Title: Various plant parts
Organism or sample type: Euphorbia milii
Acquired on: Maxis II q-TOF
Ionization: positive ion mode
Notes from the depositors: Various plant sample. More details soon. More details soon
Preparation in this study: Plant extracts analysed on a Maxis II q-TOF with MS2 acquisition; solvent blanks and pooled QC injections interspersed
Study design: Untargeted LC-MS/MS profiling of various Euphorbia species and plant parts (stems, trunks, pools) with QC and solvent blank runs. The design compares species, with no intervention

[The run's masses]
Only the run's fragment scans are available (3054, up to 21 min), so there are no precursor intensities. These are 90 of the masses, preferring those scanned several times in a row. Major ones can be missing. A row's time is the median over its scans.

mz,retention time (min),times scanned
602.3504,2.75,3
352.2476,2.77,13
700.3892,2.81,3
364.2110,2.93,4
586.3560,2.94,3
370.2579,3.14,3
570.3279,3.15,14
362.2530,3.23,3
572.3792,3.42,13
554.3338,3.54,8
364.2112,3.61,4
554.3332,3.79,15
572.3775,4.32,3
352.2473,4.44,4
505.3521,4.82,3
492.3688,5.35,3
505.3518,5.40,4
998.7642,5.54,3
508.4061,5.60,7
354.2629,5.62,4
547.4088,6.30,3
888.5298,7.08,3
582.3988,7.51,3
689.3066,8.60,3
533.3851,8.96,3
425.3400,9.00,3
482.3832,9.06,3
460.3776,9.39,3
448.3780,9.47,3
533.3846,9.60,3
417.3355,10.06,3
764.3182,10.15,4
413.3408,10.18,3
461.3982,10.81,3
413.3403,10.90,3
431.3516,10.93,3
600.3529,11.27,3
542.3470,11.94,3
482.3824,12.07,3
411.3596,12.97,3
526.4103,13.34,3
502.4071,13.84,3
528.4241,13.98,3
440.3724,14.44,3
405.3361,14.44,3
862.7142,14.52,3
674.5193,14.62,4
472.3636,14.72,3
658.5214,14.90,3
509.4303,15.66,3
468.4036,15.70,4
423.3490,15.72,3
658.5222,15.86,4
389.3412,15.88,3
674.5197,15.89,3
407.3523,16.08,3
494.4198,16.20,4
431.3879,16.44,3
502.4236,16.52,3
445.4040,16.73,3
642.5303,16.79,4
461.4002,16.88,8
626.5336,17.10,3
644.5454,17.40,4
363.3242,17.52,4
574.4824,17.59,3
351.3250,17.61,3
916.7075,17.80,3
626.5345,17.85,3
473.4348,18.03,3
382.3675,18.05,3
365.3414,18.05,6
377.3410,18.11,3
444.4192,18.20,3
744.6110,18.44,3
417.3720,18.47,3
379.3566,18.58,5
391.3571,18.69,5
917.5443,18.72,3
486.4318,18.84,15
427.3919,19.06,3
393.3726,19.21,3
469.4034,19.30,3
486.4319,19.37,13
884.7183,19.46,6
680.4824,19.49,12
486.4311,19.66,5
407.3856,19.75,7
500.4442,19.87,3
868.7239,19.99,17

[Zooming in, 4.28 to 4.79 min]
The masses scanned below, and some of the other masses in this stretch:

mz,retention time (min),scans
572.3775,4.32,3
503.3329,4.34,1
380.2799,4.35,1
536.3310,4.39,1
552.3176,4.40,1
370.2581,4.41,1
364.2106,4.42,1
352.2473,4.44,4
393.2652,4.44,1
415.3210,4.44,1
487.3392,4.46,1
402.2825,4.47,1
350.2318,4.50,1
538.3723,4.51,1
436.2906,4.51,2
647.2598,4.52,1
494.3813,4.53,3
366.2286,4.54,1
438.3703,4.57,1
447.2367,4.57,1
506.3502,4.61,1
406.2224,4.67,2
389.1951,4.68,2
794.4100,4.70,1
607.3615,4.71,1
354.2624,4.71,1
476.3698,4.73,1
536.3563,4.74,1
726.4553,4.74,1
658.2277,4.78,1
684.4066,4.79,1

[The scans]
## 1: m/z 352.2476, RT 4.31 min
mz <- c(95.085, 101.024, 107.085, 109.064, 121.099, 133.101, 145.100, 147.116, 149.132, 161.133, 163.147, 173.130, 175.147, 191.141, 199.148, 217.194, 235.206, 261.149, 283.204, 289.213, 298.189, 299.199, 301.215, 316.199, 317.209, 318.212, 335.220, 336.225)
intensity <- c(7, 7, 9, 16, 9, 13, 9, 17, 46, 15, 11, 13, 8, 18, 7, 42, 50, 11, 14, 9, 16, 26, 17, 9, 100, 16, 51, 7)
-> C20H34NO4+; most likely C20H30O4 as [M+NH4]+. No structure assigned. Estimated probability 0.98.
Peak assignments:
- 335.220: C20H31O4+ loss of NH3
- 317.209: C20H29O3+ loss of H2O + NH3
- 299.199: C20H27O2+ loss of 2 H2O + NH3
- 289.213: C19H29O2+ loss of CH5NO2
- 235.206: C16H27O+
- 217.194: C16H25+
- 191.141: C13H19O+
- 175.147: C13H19+
- 173.130: C13H17+
- 163.147: C12H19+
- 147.116: C11H15+
- 145.100: C11H13+
- 109.064: C7H9O+
- 107.085: C8H11+
- 101.024: C4H5O3+
- 95.085: C7H11+

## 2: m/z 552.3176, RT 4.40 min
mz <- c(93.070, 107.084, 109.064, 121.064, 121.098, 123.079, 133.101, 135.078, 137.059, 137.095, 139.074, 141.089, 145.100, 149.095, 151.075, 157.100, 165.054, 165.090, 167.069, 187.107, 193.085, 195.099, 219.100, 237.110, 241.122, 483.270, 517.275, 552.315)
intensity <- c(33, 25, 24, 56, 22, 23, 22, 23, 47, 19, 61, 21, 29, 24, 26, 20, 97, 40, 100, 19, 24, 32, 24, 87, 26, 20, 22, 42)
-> C29H46NO9+; most likely C29H42O9 as [M+NH4]+. No structure assigned. Estimated probability 0.79.
Peak assignments:
- 552.315: precursor
- 517.275: C29H41O8+ loss of H2O + NH3
- 241.122: C16H17O2+
- 237.110: C13H17O4+
- 219.100: C13H15O3+
- 195.099: C11H15O3+
- 193.085: C11H13O3+
- 167.069: C9H11O3+
- 165.090: C10H13O2+
- 165.054: C9H9O3+
- 157.100: C12H13+
- 151.075: C9H11O2+
- 149.095: C10H13O+
- 145.100: C11H13+
- 139.074: C8H11O2+
- 137.095: C9H13O+
- 137.059: C8H9O2+
- 123.079: C8H11O+
- 121.064: C8H9O+
- 109.064: C7H9O+
- 107.084: C8H11+
- 93.070: C7H9+

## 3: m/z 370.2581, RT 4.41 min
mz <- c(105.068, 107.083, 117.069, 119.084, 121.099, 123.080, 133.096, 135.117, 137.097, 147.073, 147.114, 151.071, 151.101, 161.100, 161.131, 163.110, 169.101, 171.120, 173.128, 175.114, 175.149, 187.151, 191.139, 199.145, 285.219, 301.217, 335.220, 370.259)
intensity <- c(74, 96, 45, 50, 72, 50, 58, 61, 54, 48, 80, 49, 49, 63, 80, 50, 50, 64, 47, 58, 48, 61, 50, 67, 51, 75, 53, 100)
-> Tentative composition C20H36NO5+.

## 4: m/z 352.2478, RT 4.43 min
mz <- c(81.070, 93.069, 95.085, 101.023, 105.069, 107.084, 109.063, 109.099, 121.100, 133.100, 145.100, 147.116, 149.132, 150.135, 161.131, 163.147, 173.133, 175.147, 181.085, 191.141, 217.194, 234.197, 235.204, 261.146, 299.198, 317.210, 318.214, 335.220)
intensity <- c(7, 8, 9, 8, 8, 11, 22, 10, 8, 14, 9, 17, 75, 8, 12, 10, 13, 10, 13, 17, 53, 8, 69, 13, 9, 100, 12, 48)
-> C20H34NO4+; most likely C20H30O4 as [M+NH4]+. No structure assigned. Estimated probability 0.99.
Peak assignments:
- 335.220: C20H31O4+ loss of NH3
- 317.210: C20H29O3+ loss of H2O + NH3
- 299.198: C20H27O2+ loss of 2 H2O + NH3
- 235.204: C16H27O+
- 217.194: C16H25+
- 191.141: C13H19O+
- 181.085: C10H13O3+
- 175.147: C13H19+
- 173.133: C13H17+
- 163.147: C12H19+
- 147.116: C11H15+
- 145.100: C11H13+
- 109.099: C8H13+
- 109.063: C7H9O+
- 107.084: C8H11+
- 105.069: C8H9+
- 101.023: C4H5O3+
- 95.085: C7H11+
- 93.069: C7H9+
- 81.070: C6H9+

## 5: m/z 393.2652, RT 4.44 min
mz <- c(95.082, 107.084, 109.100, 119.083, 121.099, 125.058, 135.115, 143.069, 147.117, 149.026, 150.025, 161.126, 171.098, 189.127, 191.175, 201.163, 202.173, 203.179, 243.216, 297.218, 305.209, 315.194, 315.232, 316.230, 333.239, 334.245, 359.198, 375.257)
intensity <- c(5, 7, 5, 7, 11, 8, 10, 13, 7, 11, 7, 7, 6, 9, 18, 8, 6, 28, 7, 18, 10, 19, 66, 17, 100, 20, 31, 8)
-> Tentative composition C23H37O5+. Estimated probability 0.74.
Peak assignments:
- 333.239: C21H33O3+ loss of C2H4O2
- 315.232: C21H31O2+ loss of C2H6O3
- 315.194: C20H27O3+
- 305.209: C19H29O3+ loss of C4H8O2
- 297.218: C21H29O+
- 203.179: C15H23+
- 201.163: C15H21+
- 189.127: C13H17O+
- 147.117: C11H15+
- 143.069: C7H11O3+
- 125.058: C7H9O2+
- 109.100: C8H13+
- 107.084: C8H11+

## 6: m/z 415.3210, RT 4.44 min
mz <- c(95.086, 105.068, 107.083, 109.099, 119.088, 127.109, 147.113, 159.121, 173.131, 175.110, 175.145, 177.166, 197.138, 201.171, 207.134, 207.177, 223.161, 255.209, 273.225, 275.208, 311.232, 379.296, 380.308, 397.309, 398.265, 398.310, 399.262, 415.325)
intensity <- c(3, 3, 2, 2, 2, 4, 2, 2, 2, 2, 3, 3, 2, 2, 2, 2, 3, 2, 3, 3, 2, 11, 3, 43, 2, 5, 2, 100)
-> C27H43O3+; most likely C27H42O3 as [M+H]+. No structure assigned. Estimated probability 0.81.
Peak assignments:
- 397.309: C27H41O2+ loss of H2O
- 379.296: C27H39O+ loss of 2 H2O
- 255.209: C19H27+
- 175.110: C12H15O+
- 173.131: C13H17+
- 109.099: C8H13+
- 95.086: C7H11+

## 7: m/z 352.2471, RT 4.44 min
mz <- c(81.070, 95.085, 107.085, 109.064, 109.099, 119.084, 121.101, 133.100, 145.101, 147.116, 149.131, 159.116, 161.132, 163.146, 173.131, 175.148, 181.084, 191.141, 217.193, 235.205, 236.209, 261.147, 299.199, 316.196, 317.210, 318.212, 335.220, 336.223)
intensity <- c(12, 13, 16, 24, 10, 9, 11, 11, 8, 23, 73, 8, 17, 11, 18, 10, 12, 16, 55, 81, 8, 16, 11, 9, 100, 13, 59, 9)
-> C20H34NO4+; most likely C20H30O4 as [M+NH4]+. No structure assigned. Estimated probability 0.99.
Peak assignments:
- 335.220: C20H31O4+ loss of NH3
- 317.210: C20H29O3+ loss of H2O + NH3
- 299.199: C20H27O2+ loss of 2 H2O + NH3
- 235.205: C16H27O+
- 217.193: C16H25+
- 191.141: C13H19O+
- 181.084: C10H13O3+
- 175.148: C13H19+
- 173.131: C13H17+
- 163.146: C12H19+
- 159.116: C12H15+
- 147.116: C11H15+
- 145.101: C11H13+
- 119.084: C9H11+
- 109.099: C8H13+
- 109.064: C7H9O+
- 107.085: C8H11+
- 95.085: C7H11+
- 81.070: C6H9+

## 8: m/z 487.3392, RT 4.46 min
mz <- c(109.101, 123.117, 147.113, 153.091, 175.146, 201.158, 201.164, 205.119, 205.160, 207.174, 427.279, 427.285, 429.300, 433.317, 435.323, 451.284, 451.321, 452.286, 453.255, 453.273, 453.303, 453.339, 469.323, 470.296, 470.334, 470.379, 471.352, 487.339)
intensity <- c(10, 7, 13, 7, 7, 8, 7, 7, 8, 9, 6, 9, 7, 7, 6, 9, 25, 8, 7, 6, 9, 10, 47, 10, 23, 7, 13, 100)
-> Tentative composition C30H47O5+.

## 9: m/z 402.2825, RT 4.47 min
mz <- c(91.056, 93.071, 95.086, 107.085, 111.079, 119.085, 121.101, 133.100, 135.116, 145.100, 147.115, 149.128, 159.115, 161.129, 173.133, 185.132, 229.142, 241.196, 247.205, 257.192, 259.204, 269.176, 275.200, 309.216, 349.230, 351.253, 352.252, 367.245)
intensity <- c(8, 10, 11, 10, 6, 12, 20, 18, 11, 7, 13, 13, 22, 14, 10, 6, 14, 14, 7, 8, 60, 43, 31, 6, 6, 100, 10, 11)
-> C21H40NO6+; most likely C21H36O6 as [M+NH4]+. No structure assigned. Estimated probability 0.97.
Peak assignments:
- 367.245: C21H35O5+ loss of H2O + NH3
- 275.200: C18H27O2+
- 269.176: C15H25O4+
- 259.204: C18H27O+
- 257.192: C18H25O+
- 241.196: C18H25+
- 229.142: C12H21O4+
- 185.132: C14H17+
- 173.133: C13H17+
- 159.115: C12H15+
- 147.115: C11H15+
- 145.100: C11H13+
- 135.116: C10H15+
- 119.085: C9H11+
- 111.079: C7H11O+
- 107.085: C8H11+
- 95.086: C7H11+
- 93.071: C7H9+

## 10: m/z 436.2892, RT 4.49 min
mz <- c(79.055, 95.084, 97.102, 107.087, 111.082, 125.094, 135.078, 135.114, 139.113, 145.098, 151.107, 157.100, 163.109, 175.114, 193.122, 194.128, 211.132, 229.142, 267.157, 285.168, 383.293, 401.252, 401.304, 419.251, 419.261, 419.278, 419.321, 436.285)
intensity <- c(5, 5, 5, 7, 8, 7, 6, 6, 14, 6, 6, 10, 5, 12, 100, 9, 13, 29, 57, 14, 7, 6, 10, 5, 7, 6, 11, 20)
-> Low-mass fragments fit 139.113 C9H15O+, 79.055 C6H7+. Formula: undetermined. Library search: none.

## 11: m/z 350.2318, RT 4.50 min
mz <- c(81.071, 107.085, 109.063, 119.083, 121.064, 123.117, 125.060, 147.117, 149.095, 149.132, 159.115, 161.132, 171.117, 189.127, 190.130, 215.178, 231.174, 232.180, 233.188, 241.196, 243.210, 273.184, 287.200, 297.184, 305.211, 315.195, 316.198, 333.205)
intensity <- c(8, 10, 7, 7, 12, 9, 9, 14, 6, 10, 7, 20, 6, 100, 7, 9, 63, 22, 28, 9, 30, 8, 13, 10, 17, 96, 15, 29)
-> C20H32NO4+; most likely C20H28O4 as [M+NH4]+. No structure assigned. Estimated probability 0.94.
Peak assignments:
- 333.205: C20H29O4+ loss of NH3
- 315.195: C20H27O3+ loss of H2O + NH3
- 305.211: C19H29O3+ loss of CH3NO
- 297.184: C20H25O2+ loss of 2 H2O + NH3
- 287.200: C19H27O2+ loss of CH5NO2
- 273.184: C18H25O2+ loss of C2H7NO2
- 243.210: C18H27+
- 241.196: C18H25+
- 233.188: C16H25O+
- 231.174: C16H23O+
- 215.178: C16H23+
- 189.127: C13H17O+
- 171.117: C13H15+
- 159.115: C12H15+
- 149.095: C10H13O+
- 147.117: C11H15+
- 125.060: C7H9O2+
- 123.117: C9H15+
- 121.064: C8H9O+
- 119.083: C9H11+
- 109.063: C7H9O+
- 107.085: C8H11+
- 81.071: C6H9+

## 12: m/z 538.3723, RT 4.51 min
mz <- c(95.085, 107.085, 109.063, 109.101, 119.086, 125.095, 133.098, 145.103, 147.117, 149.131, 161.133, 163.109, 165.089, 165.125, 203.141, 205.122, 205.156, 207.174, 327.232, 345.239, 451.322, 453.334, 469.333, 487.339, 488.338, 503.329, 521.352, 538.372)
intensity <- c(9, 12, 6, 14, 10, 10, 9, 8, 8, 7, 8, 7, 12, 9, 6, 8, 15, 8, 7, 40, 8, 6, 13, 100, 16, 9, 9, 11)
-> C30H52NO7+; most likely C30H48O7 as [M+NH4]+. No structure assigned. A better scan would help confirm this. Estimated probability 0.92.
Peak assignments:
- 538.372: precursor
- 521.352: C30H49O7+ loss of NH3
- 488.338: C29H46NO5+
- 345.239: C22H33O3+
- 207.174: C14H23O+
- 205.156: C14H21O+
- 205.122: C13H17O2+
- 203.141: C14H19O+
- 165.089: C10H13O2+
- 147.117: C11H15+
- 145.103: C11H13+
- 125.095: C8H13O+
- 119.086: C9H11+
- 109.101: C8H13+
- 109.063: C7H9O+
- 107.085: C8H11+
- 95.085: C7H11+

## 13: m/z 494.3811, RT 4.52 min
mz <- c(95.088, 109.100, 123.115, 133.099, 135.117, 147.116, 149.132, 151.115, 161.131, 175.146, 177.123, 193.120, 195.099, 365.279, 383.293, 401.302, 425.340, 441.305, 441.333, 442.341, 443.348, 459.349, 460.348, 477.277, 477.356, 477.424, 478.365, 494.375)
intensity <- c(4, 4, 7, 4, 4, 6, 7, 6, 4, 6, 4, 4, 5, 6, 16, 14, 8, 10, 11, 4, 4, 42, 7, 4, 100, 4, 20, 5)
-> Precursor loses NH3 to 477.356. Ranked ion formulas (unconfirmed): C29H52NO5+, score 0.68. If right, neutral C29H48O5, [M+NH4]+. If C29H52NO5+: assigned ions: 477.356 C29H49O5+, 459.349 C29H47O4+, 441.333 C29H45O3+, 401.302 C26H41O3+, 383.293 C26H39O2+, 195.099 C11H15O3+, 193.120 C12H17O2+, 175.146 C13H19+, 147.116 C11H15+, 123.115 C9H15+, 109.100 C8H13+. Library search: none.

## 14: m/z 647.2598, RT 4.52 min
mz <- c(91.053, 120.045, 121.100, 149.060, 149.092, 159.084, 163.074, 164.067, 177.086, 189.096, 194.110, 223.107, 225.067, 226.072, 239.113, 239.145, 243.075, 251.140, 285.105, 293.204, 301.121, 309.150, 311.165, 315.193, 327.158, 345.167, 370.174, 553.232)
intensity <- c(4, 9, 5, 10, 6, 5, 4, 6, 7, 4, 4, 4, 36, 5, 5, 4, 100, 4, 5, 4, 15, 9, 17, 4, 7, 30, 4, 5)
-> Formula: undetermined. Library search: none.

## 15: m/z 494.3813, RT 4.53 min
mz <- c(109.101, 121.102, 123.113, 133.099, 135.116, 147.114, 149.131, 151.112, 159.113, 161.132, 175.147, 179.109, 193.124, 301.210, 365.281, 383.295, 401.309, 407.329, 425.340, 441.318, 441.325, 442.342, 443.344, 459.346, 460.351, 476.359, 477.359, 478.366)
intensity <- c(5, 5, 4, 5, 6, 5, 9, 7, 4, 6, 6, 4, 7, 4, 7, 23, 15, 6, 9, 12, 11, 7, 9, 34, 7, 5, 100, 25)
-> Tentative composition C29H52NO5+. Another ion of the same compound would help confirm this. Estimated probability 0.57.
Peak assignments:
- 477.359: C29H49O5+ loss of NH3
- 459.346: C29H47O4+ loss of H2O + NH3
- 383.295: C26H39O2+
- 365.281: C26H37O+
- 193.124: C12H17O2+
- 175.147: C13H19+
- 151.112: C10H15O+
- 135.116: C10H15+
- 109.101: C8H13+

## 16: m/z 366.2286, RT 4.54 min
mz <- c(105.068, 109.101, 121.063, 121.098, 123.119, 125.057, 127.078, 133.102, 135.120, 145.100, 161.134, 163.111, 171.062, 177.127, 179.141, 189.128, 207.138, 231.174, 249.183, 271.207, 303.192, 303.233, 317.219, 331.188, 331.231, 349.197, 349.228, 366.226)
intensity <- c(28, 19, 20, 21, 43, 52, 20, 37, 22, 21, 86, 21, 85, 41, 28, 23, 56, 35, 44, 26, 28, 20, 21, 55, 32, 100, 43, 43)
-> Tentative composition C20H32NO5+. Estimated probability 0.61.
Peak assignments:
- 366.226: precursor
- 349.197: C20H29O5+ loss of NH3
- 331.188: C20H27O4+ loss of H2O + NH3
- 303.192: C19H27O3+ loss of CH5NO2
- 271.207: C19H27O+ loss of CH5NO4
- 249.183: C16H25O2+
- 231.174: C16H23O+
- 207.138: C13H19O2+
- 189.128: C13H17O+
- 179.141: C12H19O+
- 177.127: C12H17O+
- 163.111: C11H15O+
- 145.100: C11H13+
- 121.063: C8H9O+
- 109.101: C8H13+
- 105.068: C8H9+

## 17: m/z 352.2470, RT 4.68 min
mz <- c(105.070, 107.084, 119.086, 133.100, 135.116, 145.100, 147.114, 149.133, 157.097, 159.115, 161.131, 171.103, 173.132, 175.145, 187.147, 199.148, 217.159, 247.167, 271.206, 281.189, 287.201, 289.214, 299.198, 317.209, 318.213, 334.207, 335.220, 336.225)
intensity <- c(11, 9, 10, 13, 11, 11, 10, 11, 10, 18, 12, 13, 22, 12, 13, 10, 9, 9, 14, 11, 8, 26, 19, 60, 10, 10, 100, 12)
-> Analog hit: Isolactarorufin | CC1(C)CC2C(C1)C(C)(O)C13CC1(COC3=O)C2O | [M+NH4]+ | delta +68.0626 | +C5H8. Formula C20H30O4, [M+NH4]+. Treat the relationship as a lead only.
Peak assignments:
- 335.220: C20H31O4+ loss of NH3
- 317.209: C20H29O3+ loss of H2O + NH3
- 299.198: C20H27O2+ loss of 2 H2O + NH3
- 289.214: C19H29O2+ loss of CH5NO2
- 281.189: C20H25O+
- 271.206: C19H27O+
- 187.147: C14H19+
- 173.132: C13H17+
- 159.115: C12H15+
- 145.100: C11H13+
- 135.116: C10H15+
- 119.086: C9H11+
- 107.084: C8H11+
- 105.070: C8H9+

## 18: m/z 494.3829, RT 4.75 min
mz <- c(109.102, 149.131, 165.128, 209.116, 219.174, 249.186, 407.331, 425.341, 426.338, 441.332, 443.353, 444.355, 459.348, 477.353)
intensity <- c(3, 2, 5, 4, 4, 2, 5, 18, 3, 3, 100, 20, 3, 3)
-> Tentative composition C29H52NO5+.

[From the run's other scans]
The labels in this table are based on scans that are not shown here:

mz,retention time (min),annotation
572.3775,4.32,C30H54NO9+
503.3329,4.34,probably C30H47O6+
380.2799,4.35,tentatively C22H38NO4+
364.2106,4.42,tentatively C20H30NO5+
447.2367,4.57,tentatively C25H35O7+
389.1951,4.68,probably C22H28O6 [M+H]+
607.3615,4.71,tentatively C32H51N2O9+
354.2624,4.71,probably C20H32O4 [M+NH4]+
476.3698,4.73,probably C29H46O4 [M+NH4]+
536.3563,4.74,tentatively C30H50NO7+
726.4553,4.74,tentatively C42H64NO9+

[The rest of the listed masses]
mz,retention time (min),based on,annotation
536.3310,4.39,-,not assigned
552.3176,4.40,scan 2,probably C29H42O9 [M+NH4]+
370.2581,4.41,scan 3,tentatively C20H36NO5+
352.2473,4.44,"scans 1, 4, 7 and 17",probably C20H30O4 [M+NH4]+
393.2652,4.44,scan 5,tentatively C23H37O5+
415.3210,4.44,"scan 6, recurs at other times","probably C27H42O3 [M+H]+ (perhaps background, or a peak's tail)"
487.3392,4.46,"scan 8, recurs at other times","tentatively C30H47O5+ (perhaps background, or a peak's tail)"
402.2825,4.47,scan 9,probably C21H36O6 [M+NH4]+
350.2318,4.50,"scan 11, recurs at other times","probably C20H28O4 [M+NH4]+ (perhaps background, or a peak's tail)"
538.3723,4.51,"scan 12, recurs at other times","probably C30H48O7 [M+NH4]+ (perhaps background, or a peak's tail)"
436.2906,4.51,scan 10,not assigned
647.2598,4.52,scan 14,not assigned
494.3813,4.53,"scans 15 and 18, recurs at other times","tentatively C29H52NO5+ (perhaps background, or a peak's tail)"
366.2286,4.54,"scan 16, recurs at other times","tentatively C20H32NO5+ (perhaps background, or a peak's tail)"
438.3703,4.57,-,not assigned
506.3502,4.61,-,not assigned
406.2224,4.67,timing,probably [M+NH4]+ of the molecule that gives 389.1951 (C22H28O6)
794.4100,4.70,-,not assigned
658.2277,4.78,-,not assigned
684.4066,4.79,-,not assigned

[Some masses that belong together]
- At 4.68 min, 2 masses probably come from one molecule, C22H28O6: 389.1951 [M+H]+ and 406.2224 [M+NH4]+.